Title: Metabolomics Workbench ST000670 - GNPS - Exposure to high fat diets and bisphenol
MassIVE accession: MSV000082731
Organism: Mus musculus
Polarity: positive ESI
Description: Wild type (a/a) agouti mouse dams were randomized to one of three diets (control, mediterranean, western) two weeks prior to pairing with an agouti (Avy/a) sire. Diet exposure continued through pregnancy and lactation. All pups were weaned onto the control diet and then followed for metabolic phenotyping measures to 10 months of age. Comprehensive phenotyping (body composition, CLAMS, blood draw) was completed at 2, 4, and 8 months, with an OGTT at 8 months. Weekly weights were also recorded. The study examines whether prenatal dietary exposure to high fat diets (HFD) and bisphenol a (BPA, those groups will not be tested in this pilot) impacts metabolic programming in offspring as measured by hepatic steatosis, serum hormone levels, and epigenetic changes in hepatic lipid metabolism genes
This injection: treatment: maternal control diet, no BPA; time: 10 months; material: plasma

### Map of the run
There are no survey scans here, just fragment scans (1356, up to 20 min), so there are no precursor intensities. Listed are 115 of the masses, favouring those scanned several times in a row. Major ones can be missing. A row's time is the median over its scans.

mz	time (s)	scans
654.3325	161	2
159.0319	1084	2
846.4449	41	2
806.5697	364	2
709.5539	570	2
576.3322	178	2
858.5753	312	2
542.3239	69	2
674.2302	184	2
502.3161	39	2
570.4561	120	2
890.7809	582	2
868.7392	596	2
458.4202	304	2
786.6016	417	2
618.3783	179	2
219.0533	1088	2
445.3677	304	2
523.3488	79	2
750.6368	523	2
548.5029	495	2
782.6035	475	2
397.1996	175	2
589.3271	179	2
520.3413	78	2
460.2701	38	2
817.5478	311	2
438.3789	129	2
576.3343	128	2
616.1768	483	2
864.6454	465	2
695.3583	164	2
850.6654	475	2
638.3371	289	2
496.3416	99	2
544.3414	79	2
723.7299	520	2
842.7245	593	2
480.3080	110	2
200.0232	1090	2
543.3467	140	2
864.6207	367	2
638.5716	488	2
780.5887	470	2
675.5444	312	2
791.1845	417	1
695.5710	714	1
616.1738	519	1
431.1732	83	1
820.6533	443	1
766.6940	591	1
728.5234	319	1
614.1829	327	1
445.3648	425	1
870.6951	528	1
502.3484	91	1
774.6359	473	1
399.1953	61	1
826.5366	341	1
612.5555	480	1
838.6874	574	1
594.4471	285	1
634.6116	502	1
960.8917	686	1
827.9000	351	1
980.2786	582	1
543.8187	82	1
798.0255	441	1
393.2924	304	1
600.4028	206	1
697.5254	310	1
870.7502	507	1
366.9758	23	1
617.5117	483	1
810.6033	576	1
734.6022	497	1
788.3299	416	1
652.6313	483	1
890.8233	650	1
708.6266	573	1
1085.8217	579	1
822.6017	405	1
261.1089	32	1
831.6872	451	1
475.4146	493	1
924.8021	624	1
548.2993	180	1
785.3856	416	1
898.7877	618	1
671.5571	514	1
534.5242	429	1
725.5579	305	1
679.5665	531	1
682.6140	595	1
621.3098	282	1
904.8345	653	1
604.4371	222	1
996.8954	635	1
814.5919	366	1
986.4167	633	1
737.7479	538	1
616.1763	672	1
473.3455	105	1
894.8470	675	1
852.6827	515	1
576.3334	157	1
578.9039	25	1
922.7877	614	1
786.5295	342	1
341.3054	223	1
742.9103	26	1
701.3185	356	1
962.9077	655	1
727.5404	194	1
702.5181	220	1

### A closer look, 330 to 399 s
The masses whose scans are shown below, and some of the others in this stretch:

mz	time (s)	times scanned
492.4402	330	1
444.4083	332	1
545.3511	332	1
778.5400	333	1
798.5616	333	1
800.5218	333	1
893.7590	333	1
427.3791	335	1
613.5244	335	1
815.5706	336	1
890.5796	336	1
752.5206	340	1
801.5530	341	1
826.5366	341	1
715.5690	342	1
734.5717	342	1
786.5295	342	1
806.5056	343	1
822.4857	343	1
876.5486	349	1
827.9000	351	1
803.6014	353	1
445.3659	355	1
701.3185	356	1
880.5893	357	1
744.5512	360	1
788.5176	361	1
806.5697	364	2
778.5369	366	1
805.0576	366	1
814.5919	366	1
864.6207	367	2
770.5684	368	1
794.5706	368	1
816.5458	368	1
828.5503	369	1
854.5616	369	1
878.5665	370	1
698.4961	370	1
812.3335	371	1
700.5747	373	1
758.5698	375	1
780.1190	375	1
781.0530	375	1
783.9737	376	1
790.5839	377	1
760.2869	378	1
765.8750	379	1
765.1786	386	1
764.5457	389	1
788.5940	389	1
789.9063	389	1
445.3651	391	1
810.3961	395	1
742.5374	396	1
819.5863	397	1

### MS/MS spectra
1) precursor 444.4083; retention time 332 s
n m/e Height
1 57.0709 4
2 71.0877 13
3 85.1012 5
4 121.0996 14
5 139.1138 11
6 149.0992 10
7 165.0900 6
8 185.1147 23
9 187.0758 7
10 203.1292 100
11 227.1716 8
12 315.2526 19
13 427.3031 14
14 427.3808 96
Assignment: C26H54NO4+; most likely C26H50O4 as [M+NH4]+. No structure assigned. Estimated probability 0.99.
Peaks:
- m/z 427.3808 C26H51O4+ (NH3 lost)
- m/z 315.2526 C18H35O4+
- m/z 203.1292 C10H19O4+
- m/z 165.0900 C10H13O2+
- m/z 85.1012 C6H13+

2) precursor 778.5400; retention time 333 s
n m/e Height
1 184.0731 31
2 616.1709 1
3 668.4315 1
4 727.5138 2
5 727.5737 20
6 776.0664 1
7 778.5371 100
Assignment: [M+H]+ of PC 36:6, C44H76NO8P (rule-based lipid annotation). Only the total of carbons and double bonds is known.
Peaks:
- m/z 778.5371 C44H77NO8P+ (precursor)
- m/z 184.0731 C5H15NO4P+

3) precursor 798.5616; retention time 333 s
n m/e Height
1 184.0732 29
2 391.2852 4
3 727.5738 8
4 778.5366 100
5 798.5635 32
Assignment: Tentative composition C44H81NO9P+.

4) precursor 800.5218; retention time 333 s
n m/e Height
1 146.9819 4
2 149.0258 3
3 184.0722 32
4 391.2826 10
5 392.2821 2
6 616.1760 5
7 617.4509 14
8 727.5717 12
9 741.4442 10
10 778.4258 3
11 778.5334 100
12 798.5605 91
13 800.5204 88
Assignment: Appears at about the same time as scan 2, and together they fit one molecule, C44H76NO8P, as [M+H]+ there and [M+Na]+ here. So this ion is probably C44H76NNaO8P+.

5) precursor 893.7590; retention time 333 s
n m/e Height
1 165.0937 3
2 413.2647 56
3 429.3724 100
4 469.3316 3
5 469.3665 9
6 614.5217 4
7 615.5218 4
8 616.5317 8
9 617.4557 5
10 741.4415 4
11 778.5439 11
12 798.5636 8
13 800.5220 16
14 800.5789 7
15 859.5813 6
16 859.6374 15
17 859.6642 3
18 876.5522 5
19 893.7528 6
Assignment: Tentative composition C58H101O6+. Another ion of the same compound would help confirm this. Estimated probability 0.71.
Peaks:
- m/z 893.7528 C58H101O6+ (precursor)
- m/z 469.3665 C31H49O3+
- m/z 429.3724 C29H49O2+

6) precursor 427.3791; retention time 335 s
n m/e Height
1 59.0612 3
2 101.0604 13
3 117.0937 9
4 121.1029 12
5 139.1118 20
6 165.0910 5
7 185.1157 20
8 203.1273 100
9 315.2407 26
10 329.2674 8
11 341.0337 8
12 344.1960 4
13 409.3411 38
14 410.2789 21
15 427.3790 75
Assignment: Appears at about the same time as scan 1, and the two masses fit one molecule, C26H50O4, as [M+NH4]+ there and [M+H]+ here. So this ion is probably C26H51O4+.
Peaks:
- m/z 427.3790 C26H51O4+ (precursor)
- m/z 329.2674 C19H37O4+ (C7H14 lost)
- m/z 203.1273 C10H19O4+
- m/z 165.0910 C10H13O2+
- m/z 139.1118 C9H15O+
- m/z 101.0604 C5H9O2+

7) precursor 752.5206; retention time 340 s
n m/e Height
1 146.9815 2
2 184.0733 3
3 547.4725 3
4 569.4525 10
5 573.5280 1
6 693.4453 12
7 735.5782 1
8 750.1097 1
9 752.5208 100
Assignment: C40H76NNaO8P+; most likely C40H76NO8P as [M+Na]+. No structure assigned. Estimated probability 0.97.
Peaks:
- m/z 752.5208 C40H76NNaO8P+ (precursor)
- m/z 693.4453 C37H67NaO8P+ (C3H9N lost)
- m/z 573.5280 C38H69O3+
- m/z 146.9815 C2H5NaO4P+

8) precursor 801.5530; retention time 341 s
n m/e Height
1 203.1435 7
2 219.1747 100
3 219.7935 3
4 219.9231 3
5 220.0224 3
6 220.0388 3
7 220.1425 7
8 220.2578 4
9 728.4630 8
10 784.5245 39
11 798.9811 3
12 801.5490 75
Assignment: Tentatively Irganox 3114, CC(C)(C)c1cc(Cn2c(=O)n(Cc3cc(C(C)(C)C)c(O)c(C(C)(C)C)c3)c(=O)n(Cc3cc(C(C)(C)C)c(O)c(C(C)(C)C)c3)c2=O)cc(C(C)(C)C)c1O (C48H69N3O6, [M+NH4]+). Estimated probability 0.66.
Candidates for C48H69N3O6 [M+NH4]+, with the chance of each:
- Irganox 3114, CC(C)(C)c1cc(Cn2c(=O)n(Cc3cc(C(C)(C)C)c(O)c(C(C)(C)C)c3)c(=O)n(Cc3cc(C(C)(C)C)c(O)c(C(C)(C)C)c3)c2=O)cc(C(C)(C)C)c1O (0.66)
- other (0.34)
Peaks:
- m/z 801.5490 C48H73N4O6+ (precursor)
- m/z 784.5245 C48H70N3O6+ (NH3 lost)
- m/z 728.4630 C44H62N3O6+ (C4H11N lost)
- m/z 219.1747 C15H23O+
- m/z 203.1435 C14H19O+

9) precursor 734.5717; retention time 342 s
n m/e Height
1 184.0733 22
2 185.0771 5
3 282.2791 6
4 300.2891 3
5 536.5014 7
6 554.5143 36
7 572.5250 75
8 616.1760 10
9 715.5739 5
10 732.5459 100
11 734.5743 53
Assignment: Composition C40H80NO10+; not identified further. Estimated probability 0.91.
Peaks:
- m/z 734.5743 C40H80NO10+ (precursor)
- m/z 572.5250 C34H70NO5+
- m/z 554.5143 C34H68NO4+
- m/z 536.5014 C34H66NO3+
- m/z 282.2791 C18H36NO+

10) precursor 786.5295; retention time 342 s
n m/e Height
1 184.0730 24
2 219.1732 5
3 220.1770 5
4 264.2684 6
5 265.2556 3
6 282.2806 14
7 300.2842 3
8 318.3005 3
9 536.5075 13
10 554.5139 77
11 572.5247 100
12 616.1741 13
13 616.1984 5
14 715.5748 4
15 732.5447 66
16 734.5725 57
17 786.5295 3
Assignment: Tentative composition C42H77NO10P+. Estimated probability 0.56.
Peaks:
- m/z 786.5295 C42H77NO10P+ (precursor)
- m/z 572.5247 C34H70NO5+
- m/z 554.5139 C34H68NO4+
- m/z 282.2806 C18H36NO+
- m/z 264.2684 C18H34N+
- m/z 219.1732 C15H23O+
- m/z 184.0730 C5H15NO4P+

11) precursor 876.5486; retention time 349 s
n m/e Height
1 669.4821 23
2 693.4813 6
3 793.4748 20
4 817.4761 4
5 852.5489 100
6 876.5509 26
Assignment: Tentative composition C50H80NNaO8P+. This scan alone may not settle the call.

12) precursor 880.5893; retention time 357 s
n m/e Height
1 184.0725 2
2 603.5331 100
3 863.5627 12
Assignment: phosphatidylinositol; PI 36:2; C45H83O13P; [M+NH4]+.
Peaks:
- m/z 863.5627 C45H84O13P+ (NH3 lost)
- m/z 603.5331 C39H71O4+

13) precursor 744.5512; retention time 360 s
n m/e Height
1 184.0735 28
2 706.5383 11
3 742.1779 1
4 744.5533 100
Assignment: C41H79NO8P+; most likely C41H78NO8P as [M+H]+. No structure assigned. Estimated probability 0.83.
Peaks:
- m/z 744.5533 C41H79NO8P+ (precursor)
- m/z 706.5383 C38H77NO8P+ (C3H2 lost)
- m/z 184.0735 C5H15NO4P+

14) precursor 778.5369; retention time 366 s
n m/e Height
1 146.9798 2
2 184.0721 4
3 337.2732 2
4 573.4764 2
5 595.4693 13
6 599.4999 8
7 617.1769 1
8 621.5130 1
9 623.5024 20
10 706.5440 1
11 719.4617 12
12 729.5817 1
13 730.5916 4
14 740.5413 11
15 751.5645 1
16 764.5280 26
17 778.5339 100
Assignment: C44H77NO8P+; most likely C44H76NO8P as [M+H]+. No structure assigned. Estimated probability 0.84.
Peaks:
- m/z 778.5339 C44H77NO8P+ (precursor)
- m/z 764.5280 C43H75NO8P+ (CH2 lost)
- m/z 719.4617 C41H68O8P+ (C3H9N lost)
- m/z 337.2732 C21H37O3+
- m/z 184.0721 C5H15NO4P+

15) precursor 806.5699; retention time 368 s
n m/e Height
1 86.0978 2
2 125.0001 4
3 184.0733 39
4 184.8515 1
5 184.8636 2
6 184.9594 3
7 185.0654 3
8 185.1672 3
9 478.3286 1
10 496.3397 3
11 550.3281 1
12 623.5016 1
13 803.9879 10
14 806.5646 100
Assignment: Fragments are those of a phosphatidylcholine. Mass fits PC 38:6, C46H80NO8P, as [M+H]+.
Peaks:
- m/z 806.5646 C46H81NO8P+ (precursor)
- m/z 184.0733 C5H15NO4P+
- m/z 125.0001 C2H6O4P+

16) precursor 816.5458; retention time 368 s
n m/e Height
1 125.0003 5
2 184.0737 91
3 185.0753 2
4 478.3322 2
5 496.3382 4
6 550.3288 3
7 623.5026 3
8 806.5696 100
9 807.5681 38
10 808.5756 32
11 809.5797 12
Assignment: Tentative composition C45H80NNaO8P+. Another ion of the same compound would help confirm this. Some main peaks are unassigned, so the spectrum may be mixed.

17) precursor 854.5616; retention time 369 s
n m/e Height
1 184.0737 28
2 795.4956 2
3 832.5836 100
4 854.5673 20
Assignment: Composition C50H81NO8P+; not identified further. This scan alone may not settle the call. Some main peaks are unassigned, so the spectrum may be mixed.

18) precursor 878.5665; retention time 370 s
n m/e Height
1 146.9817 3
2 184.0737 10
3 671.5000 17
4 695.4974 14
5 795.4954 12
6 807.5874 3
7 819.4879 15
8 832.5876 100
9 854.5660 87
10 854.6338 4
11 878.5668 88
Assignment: Tentative composition C50H82NNaO8P+. Another ion of the same compound would help confirm this.

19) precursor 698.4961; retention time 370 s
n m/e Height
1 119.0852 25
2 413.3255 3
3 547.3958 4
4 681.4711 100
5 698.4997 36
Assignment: Tentative composition C42H68NO7+. Estimated probability 0.58.
Candidates for C42H64O7 [M+NH4]+, with the chance of each:
- CCCCCCCCCCCCCCCCCC(=O)OCC(O)C1OC(c2ccc(C)c(C)c2)OC2COC(c3ccc(C)c(C)c3)OC21 (0.14)
- other (0.86)
Peaks:
- m/z 698.4997 C42H68NO7+ (precursor)
- m/z 681.4711 C42H65O7+ (NH3 lost)
- m/z 547.3958 C33H55O6+
- m/z 119.0852 C9H11+

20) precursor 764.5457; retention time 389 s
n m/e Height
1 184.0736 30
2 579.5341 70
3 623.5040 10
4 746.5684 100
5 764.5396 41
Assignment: Tentative composition C40H79NO10P+.

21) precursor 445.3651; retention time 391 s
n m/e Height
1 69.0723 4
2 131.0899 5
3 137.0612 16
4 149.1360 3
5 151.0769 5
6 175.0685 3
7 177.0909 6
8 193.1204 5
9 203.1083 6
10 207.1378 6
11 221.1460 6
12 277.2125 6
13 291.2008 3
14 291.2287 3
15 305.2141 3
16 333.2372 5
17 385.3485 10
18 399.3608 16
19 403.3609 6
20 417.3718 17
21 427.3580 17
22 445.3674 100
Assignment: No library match. Tentative formulas, best first: C29H49O3+ 0.80. If C29H49O3+: assigned ions: 427.3580 C29H47O2+, 417.3718 C28H49O2+, 399.3608 C28H47O+, 385.3485 C27H45O+, 207.1378 C13H19O2+, 203.1083 C13H15O2+, 177.0909 C11H13O2+. Mass differences fit CO to 417.3718, CH2O2 to 399.3608.

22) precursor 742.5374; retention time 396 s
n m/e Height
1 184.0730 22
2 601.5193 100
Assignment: Tentative composition C41H77NO8P+. Estimated probability 0.83.
Peaks:
- m/z 601.5193 C39H69O4+
- m/z 184.0730 C5H15NO4P+

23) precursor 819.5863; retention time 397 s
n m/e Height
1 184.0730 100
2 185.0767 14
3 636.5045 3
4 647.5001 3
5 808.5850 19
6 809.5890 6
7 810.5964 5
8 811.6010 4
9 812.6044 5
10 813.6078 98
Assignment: Probably PS 37:2, C43H80NO10P, as [M+NH4]+.

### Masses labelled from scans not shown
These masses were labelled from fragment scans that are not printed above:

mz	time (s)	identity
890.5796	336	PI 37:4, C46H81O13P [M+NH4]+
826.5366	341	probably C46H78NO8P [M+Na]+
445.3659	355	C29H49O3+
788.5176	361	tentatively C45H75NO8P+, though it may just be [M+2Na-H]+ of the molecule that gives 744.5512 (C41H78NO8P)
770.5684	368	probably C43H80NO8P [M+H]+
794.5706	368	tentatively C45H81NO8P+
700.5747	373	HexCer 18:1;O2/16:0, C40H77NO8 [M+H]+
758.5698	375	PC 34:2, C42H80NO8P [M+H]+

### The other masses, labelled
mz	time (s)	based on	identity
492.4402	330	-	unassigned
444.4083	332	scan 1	probably C26H50O4 [M+NH4]+
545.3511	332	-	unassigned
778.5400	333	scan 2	PC 36:6, C44H76NO8P [M+H]+
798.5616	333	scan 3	tentatively C44H81NO9P+
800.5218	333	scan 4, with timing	probably [M+Na]+ of the molecule that gives 778.5400 (PC 36:6)
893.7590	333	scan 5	tentatively C58H101O6+
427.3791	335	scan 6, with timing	probably [M+H]+ of the molecule that gives 444.4083 (C26H50O4)
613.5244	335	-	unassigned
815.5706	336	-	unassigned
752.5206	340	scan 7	probably C40H76NO8P [M+Na]+
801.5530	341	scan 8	tentatively Irganox 3114, C48H69N3O6 [M+NH4]+, usually a lab contaminant
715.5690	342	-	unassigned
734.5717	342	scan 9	C40H80NO10+
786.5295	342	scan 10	tentatively C42H77NO10P+
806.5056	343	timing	probably [M+Na]+ of the molecule that gives 801.5530 (tentatively Irganox 3114), usually a lab contaminant
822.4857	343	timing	probably [M+K]+ of the molecule that gives 801.5530 (tentatively Irganox 3114), usually a lab contaminant
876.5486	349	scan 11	tentatively C50H80NNaO8P+
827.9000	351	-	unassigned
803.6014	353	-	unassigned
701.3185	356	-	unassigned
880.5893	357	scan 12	PI 36:2, C45H83O13P [M+NH4]+
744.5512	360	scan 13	probably C41H78NO8P [M+H]+
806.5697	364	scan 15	PC 38:6, C46H80NO8P [M+H]+
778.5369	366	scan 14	probably C44H76NO8P [M+H]+
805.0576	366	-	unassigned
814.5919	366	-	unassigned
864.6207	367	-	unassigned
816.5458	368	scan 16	tentatively C45H80NNaO8P+ (the spectrum may be mixed)
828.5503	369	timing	probably [M+Na]+ of the molecule that gives 806.5697 (PC 38:6)
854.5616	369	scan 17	probably C50H81NO8P+ (the spectrum may be mixed)
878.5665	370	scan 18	tentatively C50H82NNaO8P+
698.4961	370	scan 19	tentatively C42H68NO7+
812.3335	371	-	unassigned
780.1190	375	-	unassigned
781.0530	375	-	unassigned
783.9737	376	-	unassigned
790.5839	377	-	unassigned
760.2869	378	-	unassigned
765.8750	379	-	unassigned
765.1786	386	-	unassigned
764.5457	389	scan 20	tentatively C40H79NO10P+
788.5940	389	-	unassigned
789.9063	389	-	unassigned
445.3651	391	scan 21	unassigned
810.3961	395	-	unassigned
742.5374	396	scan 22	tentatively C41H77NO8P+
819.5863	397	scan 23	likely PS 37:2, C43H80NO10P [M+NH4]+

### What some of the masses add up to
- At 332 s, 2 masses probably come from one molecule, C26H50O4: 444.4083 [M+NH4]+ and 427.3791 [M+H]+.
- At 333 s, 2 masses probably come from one molecule, PC 36:6 (C44H76NO8P): 778.5400 [M+H]+ and 800.5218 [M+Na]+.
- At 341 s, 3 masses probably come from one molecule, tentatively Irganox 3114 (C48H69N3O6), usually a lab contaminant: 801.5530 [M+NH4]+, 806.5056 [M+Na]+ and 822.4857 [M+K]+.
- At 364 s, 2 masses probably come from one molecule, PC 38:6 (C46H80NO8P): 806.5697 [M+H]+ and 828.5503 [M+Na]+.